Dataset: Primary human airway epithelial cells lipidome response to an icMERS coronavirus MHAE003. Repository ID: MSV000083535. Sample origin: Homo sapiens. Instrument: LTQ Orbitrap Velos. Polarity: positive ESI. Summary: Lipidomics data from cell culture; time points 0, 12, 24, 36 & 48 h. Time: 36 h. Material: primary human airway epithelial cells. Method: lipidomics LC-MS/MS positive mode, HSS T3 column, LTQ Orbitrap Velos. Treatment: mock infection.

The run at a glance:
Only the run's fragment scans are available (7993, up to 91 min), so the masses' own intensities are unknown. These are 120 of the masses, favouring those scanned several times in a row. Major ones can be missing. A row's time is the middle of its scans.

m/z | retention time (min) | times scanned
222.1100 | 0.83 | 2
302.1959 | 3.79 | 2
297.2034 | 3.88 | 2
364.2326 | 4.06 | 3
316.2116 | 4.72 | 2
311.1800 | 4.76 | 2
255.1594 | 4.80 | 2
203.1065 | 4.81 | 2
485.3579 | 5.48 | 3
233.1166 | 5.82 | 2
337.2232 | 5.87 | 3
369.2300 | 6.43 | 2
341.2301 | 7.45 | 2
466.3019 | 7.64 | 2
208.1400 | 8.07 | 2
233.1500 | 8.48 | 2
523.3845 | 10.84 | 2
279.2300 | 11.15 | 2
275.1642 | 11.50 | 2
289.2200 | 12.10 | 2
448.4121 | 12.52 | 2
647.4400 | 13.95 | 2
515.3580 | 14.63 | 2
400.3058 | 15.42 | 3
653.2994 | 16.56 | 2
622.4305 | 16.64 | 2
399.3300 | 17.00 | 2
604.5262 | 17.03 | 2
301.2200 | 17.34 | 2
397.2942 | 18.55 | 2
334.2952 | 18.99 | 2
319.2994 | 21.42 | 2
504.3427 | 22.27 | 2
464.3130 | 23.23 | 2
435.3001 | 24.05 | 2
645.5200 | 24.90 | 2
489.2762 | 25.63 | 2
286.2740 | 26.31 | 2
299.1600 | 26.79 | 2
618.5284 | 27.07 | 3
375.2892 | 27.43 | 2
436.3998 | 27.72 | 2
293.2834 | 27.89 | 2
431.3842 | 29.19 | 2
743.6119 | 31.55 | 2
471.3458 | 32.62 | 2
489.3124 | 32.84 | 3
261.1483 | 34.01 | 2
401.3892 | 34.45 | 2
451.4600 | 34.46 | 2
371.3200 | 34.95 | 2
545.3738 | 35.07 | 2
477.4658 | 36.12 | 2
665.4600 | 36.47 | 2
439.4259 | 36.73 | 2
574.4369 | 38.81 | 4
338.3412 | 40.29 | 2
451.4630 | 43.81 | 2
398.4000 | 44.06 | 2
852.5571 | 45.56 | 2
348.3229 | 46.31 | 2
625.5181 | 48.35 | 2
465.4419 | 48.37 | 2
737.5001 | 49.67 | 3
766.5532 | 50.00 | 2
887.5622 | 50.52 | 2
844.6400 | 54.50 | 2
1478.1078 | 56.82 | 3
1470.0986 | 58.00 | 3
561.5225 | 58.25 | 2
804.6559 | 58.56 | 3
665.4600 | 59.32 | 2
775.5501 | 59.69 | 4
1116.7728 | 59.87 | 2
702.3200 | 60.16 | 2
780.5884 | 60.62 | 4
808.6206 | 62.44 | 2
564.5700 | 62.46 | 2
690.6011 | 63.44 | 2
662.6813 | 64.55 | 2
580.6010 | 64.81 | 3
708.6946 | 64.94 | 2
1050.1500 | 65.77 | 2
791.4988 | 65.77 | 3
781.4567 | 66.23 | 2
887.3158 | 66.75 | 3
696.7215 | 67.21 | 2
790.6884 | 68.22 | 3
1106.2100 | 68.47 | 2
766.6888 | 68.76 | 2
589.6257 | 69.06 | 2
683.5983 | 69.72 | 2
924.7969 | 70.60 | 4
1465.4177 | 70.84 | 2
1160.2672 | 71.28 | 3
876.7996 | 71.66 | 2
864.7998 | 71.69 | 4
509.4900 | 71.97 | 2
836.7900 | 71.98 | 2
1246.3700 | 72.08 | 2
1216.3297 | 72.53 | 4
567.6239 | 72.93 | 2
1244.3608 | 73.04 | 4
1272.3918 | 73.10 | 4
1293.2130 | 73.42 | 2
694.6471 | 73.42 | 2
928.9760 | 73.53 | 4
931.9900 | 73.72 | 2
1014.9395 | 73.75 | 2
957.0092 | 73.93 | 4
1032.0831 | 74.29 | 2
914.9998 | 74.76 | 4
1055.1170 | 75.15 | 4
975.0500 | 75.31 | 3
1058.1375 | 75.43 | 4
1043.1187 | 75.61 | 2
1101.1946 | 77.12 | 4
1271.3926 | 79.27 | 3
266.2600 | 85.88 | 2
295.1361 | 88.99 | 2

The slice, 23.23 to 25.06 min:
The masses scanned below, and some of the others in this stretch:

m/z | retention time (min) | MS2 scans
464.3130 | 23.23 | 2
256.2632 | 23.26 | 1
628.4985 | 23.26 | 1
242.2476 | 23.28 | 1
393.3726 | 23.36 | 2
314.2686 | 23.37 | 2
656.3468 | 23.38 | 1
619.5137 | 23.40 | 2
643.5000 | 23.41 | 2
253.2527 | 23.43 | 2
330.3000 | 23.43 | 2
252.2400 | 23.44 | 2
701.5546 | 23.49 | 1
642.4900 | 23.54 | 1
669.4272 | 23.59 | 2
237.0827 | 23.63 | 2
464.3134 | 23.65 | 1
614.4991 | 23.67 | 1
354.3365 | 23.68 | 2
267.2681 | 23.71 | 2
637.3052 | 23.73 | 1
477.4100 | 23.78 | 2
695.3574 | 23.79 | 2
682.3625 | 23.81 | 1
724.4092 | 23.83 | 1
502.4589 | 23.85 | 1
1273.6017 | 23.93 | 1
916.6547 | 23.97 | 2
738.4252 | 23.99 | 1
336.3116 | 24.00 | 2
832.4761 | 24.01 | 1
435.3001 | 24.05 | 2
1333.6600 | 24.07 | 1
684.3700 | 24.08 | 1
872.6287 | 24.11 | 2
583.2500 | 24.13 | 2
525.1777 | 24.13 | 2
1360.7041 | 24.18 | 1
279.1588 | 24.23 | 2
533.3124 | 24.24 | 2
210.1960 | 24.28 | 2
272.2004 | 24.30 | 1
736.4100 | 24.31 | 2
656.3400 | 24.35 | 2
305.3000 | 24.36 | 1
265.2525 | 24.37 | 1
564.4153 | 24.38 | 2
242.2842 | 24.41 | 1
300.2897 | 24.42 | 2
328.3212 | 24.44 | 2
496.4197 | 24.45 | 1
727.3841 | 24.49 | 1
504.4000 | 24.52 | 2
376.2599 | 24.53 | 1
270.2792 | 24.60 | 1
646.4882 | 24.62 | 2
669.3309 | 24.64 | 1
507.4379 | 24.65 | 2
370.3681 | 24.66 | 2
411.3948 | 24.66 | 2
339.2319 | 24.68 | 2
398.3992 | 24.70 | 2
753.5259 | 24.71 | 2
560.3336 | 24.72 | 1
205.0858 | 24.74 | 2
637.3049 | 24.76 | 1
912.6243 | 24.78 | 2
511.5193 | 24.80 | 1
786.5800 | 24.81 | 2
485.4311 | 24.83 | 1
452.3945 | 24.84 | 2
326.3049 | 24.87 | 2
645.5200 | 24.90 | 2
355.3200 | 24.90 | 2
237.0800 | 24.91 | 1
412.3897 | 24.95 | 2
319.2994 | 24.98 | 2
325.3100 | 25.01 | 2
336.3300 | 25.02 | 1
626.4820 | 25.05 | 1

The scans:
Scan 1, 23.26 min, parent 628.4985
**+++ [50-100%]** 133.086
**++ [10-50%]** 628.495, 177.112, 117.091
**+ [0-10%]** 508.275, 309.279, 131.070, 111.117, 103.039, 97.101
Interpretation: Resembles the [M+NH4]+ spectrum of Polidocanol (CCCCCCCCCCCCOCCOCCOCCOCCOCCOCCOCCOCCOCCO, m/z 600.4681); the precursor differs by +C2H4. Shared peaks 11, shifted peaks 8. That gives C32H66O10 ([M+NH4]+). The formula is firmer than the structure.
Assigned peaks: 97.101 C7H13+; 111.117 C8H15+; 117.091 C6H13O2+; 131.070 C6H11O3+; 133.086 C6H13O3+; 177.112 C8H17O4+; 628.495 precursor

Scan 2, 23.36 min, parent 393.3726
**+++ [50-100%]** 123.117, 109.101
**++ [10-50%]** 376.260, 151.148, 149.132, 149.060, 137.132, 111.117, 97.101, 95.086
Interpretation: Tentative composition C26H49O2+. Estimated probability 0.56.
Assigned peaks: 95.086 C7H11+; 97.101 C7H13+; 109.101 C8H13+; 111.117 C8H15+; 123.117 C9H15+; 137.132 C10H17+; 149.132 C11H17+; 151.148 C11H19+

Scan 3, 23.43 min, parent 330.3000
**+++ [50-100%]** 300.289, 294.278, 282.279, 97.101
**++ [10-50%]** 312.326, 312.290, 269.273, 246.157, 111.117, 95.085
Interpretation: Likely formula C19H39NO3 ([M+H]+, ion C19H40NO3+). Estimated probability 0.85.
Assigned peaks: 95.085 C7H11+; 97.101 C7H13+; 111.117 C8H15+; 282.279 C18H36NO+ (CH4O2 lost); 294.278 C19H36NO+ (2 H2O lost); 300.289 C18H38NO2+ (CH2O lost); 312.290 C19H38NO2+ (H2O lost)

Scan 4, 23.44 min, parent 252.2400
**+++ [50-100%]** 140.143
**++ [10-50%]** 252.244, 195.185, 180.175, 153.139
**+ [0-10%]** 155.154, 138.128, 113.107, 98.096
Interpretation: Likely formula C15H29N3 ([M+H]+, ion C15H30N3+). Estimated probability 0.98.
Assigned peaks: 138.128 C9H16N+ (C6H14N2 lost); 140.143 C9H18N+ (C6H12N2 lost); 153.139 C9H17N2+ (C6H13N lost); 155.154 C9H19N2+ (C6H11N lost); 180.175 C12H22N+ (C3H8N2 lost); 195.185 C12H23N2+ (C3H7N lost); 252.244 precursor

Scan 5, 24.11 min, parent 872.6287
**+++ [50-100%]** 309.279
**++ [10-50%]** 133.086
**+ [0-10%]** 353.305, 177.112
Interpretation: Likely formula C44H86O15 ([M+NH4]+, ion C44H90NO15+). Estimated probability 0.91.
Assigned peaks: 133.086 C6H13O3+; 309.279 C20H37O2+
Ranked candidates for C44H86O15 [M+NH4]+: CCCCCCCCC=CCCCCCCCC(=O)OCCOCCOCCOCCOCCOCCOCCOCCOCCOCCOCCOCCOCCO (in silico) 0.20; not listed 0.80

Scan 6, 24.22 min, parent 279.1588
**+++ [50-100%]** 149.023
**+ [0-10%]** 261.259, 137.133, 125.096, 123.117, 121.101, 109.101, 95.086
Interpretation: Formula C16H22O4, ion [M+H]+. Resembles Dibutyl phthalate (CCCCOC(=O)c1ccccc1C(=O)OCCCC) but not peak for peak; possibly an isomer. Belongs to Benzenoids > Benzene and substituted derivatives.
Assigned peaks: 95.086 C7H11+ (C9H12O4 lost); 109.101 C8H13+ (C8H10O4 lost); 121.101 C9H13+ (C7H10O4 lost); 123.117 C9H15+ (C7H8O4 lost); 125.096 C8H13O+ (C8H10O3 lost); 137.133 C10H17+ (C6H6O4 lost); 149.023 C8H5O3+ (C8H18O lost)

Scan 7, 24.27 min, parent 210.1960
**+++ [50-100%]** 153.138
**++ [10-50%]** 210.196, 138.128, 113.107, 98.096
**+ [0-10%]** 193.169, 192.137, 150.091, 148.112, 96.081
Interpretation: Likely formula C12H23N3 ([M+H]+, ion C12H24N3+). Estimated probability 0.85.
Assigned peaks: 96.081 C6H10N+ (C6H14N2 lost); 98.096 C6H12N+ (C6H12N2 lost); 113.107 C6H13N2+ (C6H11N lost); 138.128 C9H16N+ (C3H8N2 lost); 153.138 C9H17N2+ (C3H7N lost); 193.169 C12H21N2+ (NH3 lost); 210.196 precursor

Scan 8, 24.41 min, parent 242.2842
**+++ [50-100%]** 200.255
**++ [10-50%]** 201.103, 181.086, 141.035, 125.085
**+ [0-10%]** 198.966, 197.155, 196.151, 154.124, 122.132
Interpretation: Tentative composition C16H36N+. Much of the strong signal is not assigned to this ion.

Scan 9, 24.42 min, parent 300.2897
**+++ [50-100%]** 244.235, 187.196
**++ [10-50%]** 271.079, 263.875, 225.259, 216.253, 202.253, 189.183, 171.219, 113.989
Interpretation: Tentative composition C18H38NO2+. Much of the strong signal is not assigned to this ion.

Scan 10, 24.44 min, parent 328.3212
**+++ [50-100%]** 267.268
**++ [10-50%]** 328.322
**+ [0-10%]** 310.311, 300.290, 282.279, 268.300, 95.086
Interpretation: Composition C20H42NO2+; not identified further. Estimated probability 1.00.
Assigned peaks: 267.268 C18H35O+ (C2H7NO lost); 268.300 C18H38N+ (C2H4O2 lost); 300.290 C18H38NO2+ (C2H4 lost); 310.311 C20H40NO+ (H2O lost); 328.322 precursor

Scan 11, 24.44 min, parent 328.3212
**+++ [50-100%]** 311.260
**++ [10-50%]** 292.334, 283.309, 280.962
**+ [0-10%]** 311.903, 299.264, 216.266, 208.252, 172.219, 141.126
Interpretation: Tentative composition C20H42NO2+. Much of the strong signal is not assigned to this ion.

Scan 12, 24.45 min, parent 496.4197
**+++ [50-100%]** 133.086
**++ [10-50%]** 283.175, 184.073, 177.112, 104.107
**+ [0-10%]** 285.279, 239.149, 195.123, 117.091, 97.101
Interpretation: Composition C26H58NO7+; not identified further. Estimated probability 0.96. Likely class: Organooxygen compounds.
Assigned peaks: 97.101 C7H13+; 117.091 C6H13O2+; 195.123 C8H19O5+; 239.149 C10H23O6+; 283.175 C12H27O7+

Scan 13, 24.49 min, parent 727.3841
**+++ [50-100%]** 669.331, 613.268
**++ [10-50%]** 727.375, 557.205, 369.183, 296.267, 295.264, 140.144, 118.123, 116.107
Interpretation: Fragments with one fitting formula: 140.144 C9H18N+, 118.123 C6H16NO+. No confident formula. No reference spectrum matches.

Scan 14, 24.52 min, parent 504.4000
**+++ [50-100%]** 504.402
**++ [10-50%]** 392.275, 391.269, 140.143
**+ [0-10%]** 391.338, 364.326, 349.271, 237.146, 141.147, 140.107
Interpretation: Fragments with one fitting formula: 140.143 C9H18N+. Ranked ion formulas (unconfirmed): C26H54N3O6+, score 0.23. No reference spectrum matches.

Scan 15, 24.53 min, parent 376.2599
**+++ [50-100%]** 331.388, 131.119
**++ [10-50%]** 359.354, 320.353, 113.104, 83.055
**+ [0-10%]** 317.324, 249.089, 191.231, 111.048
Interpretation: Tentative composition C21H34N3O3+. A better scan would help confirm this.

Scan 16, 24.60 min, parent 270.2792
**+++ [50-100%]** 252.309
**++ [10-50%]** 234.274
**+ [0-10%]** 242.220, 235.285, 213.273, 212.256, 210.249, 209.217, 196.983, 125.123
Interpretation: Tentative composition C17H36NO+. A better scan would help confirm this. Much of the strong signal is not assigned to this ion.

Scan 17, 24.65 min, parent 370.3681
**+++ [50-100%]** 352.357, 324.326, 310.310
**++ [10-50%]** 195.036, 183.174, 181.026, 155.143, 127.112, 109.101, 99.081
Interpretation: Tentative composition C23H48NO2+. Estimated probability 0.68.
Assigned peaks: 99.081 C6H11O+; 109.101 C8H13+; 127.112 C8H15O+; 155.143 C10H19O+; 183.174 C12H23O+ (C11H25NO lost); 310.310 C20H40NO+ (C3H8O lost); 324.326 C21H42NO+ (C2H6O lost); 352.357 C23H46NO+ (H2O lost)

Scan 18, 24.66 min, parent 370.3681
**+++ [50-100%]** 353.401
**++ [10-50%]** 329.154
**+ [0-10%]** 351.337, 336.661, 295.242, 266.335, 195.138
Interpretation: Tentative composition C23H48NO2+. A better scan would help confirm this. Much of the strong signal is not assigned to this ion.

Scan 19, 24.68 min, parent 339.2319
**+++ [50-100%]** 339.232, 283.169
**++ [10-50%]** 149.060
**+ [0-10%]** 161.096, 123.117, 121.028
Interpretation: Likely formula C23H30O2 ([M+H]+, ion C23H31O2+). Estimated probability 0.95. Likely class: Benzene and substituted derivatives.
Assigned peaks: 149.060 C9H9O2+ (C14H22 lost); 283.169 C19H23O2+ (C4H8 lost); 339.232 precursor
Ranked candidates for C23H30O2 [M+H]+: CCOc1ccc(C(=O)c2cc(C(C)(C)C)cc(C(C)(C)C)c2)cc1 (in silico) 0.12; not listed 0.88

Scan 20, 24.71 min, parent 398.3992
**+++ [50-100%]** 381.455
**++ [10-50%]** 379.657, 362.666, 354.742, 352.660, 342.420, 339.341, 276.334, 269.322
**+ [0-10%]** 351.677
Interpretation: Tentative composition C25H52NO2+. A better scan would help confirm this. Much of the strong signal is not assigned to this ion.

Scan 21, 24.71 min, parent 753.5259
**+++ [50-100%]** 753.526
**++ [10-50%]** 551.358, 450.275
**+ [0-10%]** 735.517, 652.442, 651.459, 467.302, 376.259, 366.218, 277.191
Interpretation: Mass differences fit H2O to 735.517. Ranked ion formulas (unconfirmed): C41H73N2O10+, score 0.09. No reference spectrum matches.

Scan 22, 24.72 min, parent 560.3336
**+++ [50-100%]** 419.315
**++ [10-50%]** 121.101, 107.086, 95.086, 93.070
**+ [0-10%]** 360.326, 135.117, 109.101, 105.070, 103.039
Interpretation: Composition C28H51NO8P+; not identified further. Estimated probability 1.00. Likely class: Glycerophospholipids.
Assigned peaks: 93.070 C7H9+; 95.086 C7H11+; 103.039 C4H7O3+; 105.070 C8H9+; 107.086 C8H11+; 109.101 C8H13+; 121.101 C9H13+; 135.117 C10H15+; 360.326 C24H42NO+; 419.315 C26H43O4+ (C2H8NO4P lost)

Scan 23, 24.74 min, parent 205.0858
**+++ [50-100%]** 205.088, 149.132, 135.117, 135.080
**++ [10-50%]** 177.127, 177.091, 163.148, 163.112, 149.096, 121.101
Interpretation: Composition C12H13O3+; not identified further.

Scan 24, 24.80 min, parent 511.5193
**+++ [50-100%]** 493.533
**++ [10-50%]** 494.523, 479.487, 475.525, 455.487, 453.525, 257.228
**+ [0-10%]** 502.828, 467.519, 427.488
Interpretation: Tentative composition C32H67N2O2+. A better scan would help confirm this.

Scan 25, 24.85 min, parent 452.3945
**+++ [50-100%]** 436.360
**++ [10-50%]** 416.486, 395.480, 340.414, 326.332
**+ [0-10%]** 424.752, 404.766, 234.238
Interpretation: Tentative composition C24H54NO6+. A better scan would help confirm this. Estimated probability 0.75.
Assigned peaks: 436.360 C23H50NO6+ (CH4 lost)

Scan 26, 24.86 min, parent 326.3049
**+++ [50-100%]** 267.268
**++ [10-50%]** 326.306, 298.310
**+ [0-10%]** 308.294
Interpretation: Likely formula C20H39NO2 ([M+H]+, ion C20H40NO2+). Estimated probability 0.74.
Assigned peaks: 267.268 C18H35O+ (C2H5NO lost); 298.310 C19H40NO+ (CO lost); 308.294 C20H38NO+ (H2O lost); 326.306 precursor
Ranked candidates for C20H39NO2 [M+H]+: N-(2-oxoethyl)octadecanamide, CCCCCCCCCCCCCCCCCC(=O)NCC=O 0.20; not listed 0.80

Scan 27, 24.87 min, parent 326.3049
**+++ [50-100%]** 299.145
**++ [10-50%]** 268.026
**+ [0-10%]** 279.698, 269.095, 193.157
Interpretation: Composition C20H40NO2+; not identified further. Much of the strong signal is not assigned to this ion.

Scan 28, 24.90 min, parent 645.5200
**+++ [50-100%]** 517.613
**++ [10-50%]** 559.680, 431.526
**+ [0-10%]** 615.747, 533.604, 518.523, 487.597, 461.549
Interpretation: Reads as inorganic or metal-containing ion. Estimated probability 0.80.

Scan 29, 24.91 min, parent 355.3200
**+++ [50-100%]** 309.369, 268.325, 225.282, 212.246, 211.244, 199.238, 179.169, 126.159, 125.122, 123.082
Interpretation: Tentative composition C22H43O3+. A better scan would help confirm this. Much of the strong signal is not assigned to this ion.

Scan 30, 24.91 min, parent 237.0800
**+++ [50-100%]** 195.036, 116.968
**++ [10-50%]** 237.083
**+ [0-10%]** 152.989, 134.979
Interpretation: Reads as inorganic or metal-containing ion. Estimated probability 0.93.

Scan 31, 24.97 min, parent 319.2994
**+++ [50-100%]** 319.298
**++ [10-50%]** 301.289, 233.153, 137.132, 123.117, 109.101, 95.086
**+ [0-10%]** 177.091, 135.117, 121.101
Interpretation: Composition C22H39O+; not identified further. Estimated probability 1.00. Likely class: Fatty Acyls.
Assigned peaks: 95.086 C7H11+; 109.101 C8H13+; 121.101 C9H13+ (C13H26O lost); 123.117 C9H15+ (C13H24O lost); 135.117 C10H15+ (C12H24O lost); 137.132 C10H17+ (C12H22O lost); 301.289 C22H37+ (H2O lost); 319.298 precursor

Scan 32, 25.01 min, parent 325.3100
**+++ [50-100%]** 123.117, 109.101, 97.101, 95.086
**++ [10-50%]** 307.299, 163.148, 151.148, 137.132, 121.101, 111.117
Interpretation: Likely formula C21H40O2 ([M+H]+, ion C21H41O2+). Estimated probability 0.89.
Assigned peaks: 95.086 C7H11+; 97.101 C7H13+; 109.101 C8H13+; 111.117 C8H15+; 121.101 C9H13+; 123.117 C9H15+; 137.132 C10H17+ (C11H24O2 lost); 151.148 C11H19+ (C10H22O2 lost); 163.148 C12H19+; 307.299 C21H39O+ (H2O lost)

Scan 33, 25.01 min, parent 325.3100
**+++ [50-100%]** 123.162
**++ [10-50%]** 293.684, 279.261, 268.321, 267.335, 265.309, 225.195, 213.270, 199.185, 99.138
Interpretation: Composition C21H41O2+; not identified further. A better scan would help confirm this. Much of the strong signal is not assigned to this ion.

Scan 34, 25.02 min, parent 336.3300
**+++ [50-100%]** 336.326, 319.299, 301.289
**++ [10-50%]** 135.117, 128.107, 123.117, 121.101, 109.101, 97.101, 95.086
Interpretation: Fragments with one fitting formula: 135.117 C10H15+, 123.117 C9H15+, 121.101 C9H13+, 109.101 C8H13+, 97.101 C7H13+, 95.086 C7H11+. No confident formula. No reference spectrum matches.

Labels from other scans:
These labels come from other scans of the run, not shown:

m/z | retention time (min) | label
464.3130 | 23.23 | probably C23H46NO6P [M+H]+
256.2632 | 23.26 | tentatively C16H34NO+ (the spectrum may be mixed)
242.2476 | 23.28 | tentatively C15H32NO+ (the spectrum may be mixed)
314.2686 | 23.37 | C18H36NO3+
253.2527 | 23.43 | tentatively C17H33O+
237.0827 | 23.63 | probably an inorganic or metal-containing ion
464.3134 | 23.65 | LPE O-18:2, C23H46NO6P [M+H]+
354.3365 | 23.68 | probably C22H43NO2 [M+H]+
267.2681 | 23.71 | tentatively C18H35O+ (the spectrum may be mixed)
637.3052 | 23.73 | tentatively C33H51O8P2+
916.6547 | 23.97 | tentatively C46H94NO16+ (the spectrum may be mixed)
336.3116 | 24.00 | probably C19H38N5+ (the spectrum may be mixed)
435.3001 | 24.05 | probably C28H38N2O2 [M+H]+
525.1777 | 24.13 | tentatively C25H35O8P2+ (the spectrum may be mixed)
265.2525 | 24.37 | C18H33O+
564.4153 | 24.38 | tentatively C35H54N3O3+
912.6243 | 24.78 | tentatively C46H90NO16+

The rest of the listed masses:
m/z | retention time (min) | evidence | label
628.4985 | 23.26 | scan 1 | probably C32H66O10 [M+NH4]+
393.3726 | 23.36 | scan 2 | tentatively C26H49O2+
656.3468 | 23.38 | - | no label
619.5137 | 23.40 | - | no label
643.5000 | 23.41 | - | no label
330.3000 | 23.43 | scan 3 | probably C19H39NO3 [M+H]+
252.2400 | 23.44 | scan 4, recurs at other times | probably C15H29N3 [M+H]+ (perhaps background, or a peak's tail)
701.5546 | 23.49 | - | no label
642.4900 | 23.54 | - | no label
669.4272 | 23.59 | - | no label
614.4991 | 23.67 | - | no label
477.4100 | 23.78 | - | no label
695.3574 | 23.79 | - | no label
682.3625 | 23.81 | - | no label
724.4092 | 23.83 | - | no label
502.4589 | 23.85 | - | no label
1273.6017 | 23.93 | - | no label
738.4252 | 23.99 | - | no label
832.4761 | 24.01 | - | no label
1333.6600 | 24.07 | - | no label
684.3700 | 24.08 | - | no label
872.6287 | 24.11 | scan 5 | probably C44H86O15 [M+NH4]+
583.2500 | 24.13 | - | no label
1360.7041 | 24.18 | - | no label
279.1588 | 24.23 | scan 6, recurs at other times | tentatively Dibutyl phthalate or an isomer, C16H22O4 [M+H]+, usually a lab contaminant (perhaps background, or a peak's tail)
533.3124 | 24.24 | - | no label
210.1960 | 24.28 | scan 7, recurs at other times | probably C12H23N3 [M+H]+ (perhaps background, or a peak's tail)
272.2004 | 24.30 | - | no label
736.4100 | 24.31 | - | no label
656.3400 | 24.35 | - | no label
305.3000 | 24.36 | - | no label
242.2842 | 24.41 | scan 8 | tentatively C16H36N+ (the spectrum may be mixed)
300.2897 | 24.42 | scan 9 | tentatively C18H38NO2+ (the spectrum may be mixed)
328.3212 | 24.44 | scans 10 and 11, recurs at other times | C20H42NO2+ (perhaps background, or a peak's tail)
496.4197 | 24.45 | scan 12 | C26H58NO7+
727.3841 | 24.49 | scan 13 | no label
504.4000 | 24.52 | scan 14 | no label
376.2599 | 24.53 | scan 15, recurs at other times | tentatively C21H34N3O3+ (perhaps background, or a peak's tail)
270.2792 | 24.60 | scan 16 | tentatively C17H36NO+ (the spectrum may be mixed)
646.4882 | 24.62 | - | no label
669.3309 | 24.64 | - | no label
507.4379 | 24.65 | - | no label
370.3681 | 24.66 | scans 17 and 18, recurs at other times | tentatively C23H48NO2+ (perhaps background, or a peak's tail)
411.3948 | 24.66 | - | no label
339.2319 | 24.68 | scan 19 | probably C23H30O2 [M+H]+
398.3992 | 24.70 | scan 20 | tentatively C25H52NO2+ (the spectrum may be mixed)
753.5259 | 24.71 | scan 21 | no label
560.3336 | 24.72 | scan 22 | C28H51NO8P+
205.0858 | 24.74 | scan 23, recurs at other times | probably C12H13O3+ (perhaps background, or a peak's tail)
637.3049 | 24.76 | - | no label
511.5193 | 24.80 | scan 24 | tentatively C32H67N2O2+
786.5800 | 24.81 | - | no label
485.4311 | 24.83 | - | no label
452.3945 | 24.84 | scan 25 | tentatively C24H54NO6+
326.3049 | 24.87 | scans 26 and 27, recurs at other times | probably C20H39NO2 [M+H]+ (perhaps background, or a peak's tail)
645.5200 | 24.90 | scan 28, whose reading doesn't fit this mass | no label
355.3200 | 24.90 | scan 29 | tentatively C22H43O3+ (the spectrum may be mixed)
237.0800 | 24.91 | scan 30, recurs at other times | probably an inorganic or metal-containing ion (perhaps background, or a peak's tail)
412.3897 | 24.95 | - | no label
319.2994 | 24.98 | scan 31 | C22H39O+
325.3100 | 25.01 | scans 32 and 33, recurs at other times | probably C21H40O2 [M+H]+ (perhaps background, or a peak's tail)
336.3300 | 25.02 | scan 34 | no label
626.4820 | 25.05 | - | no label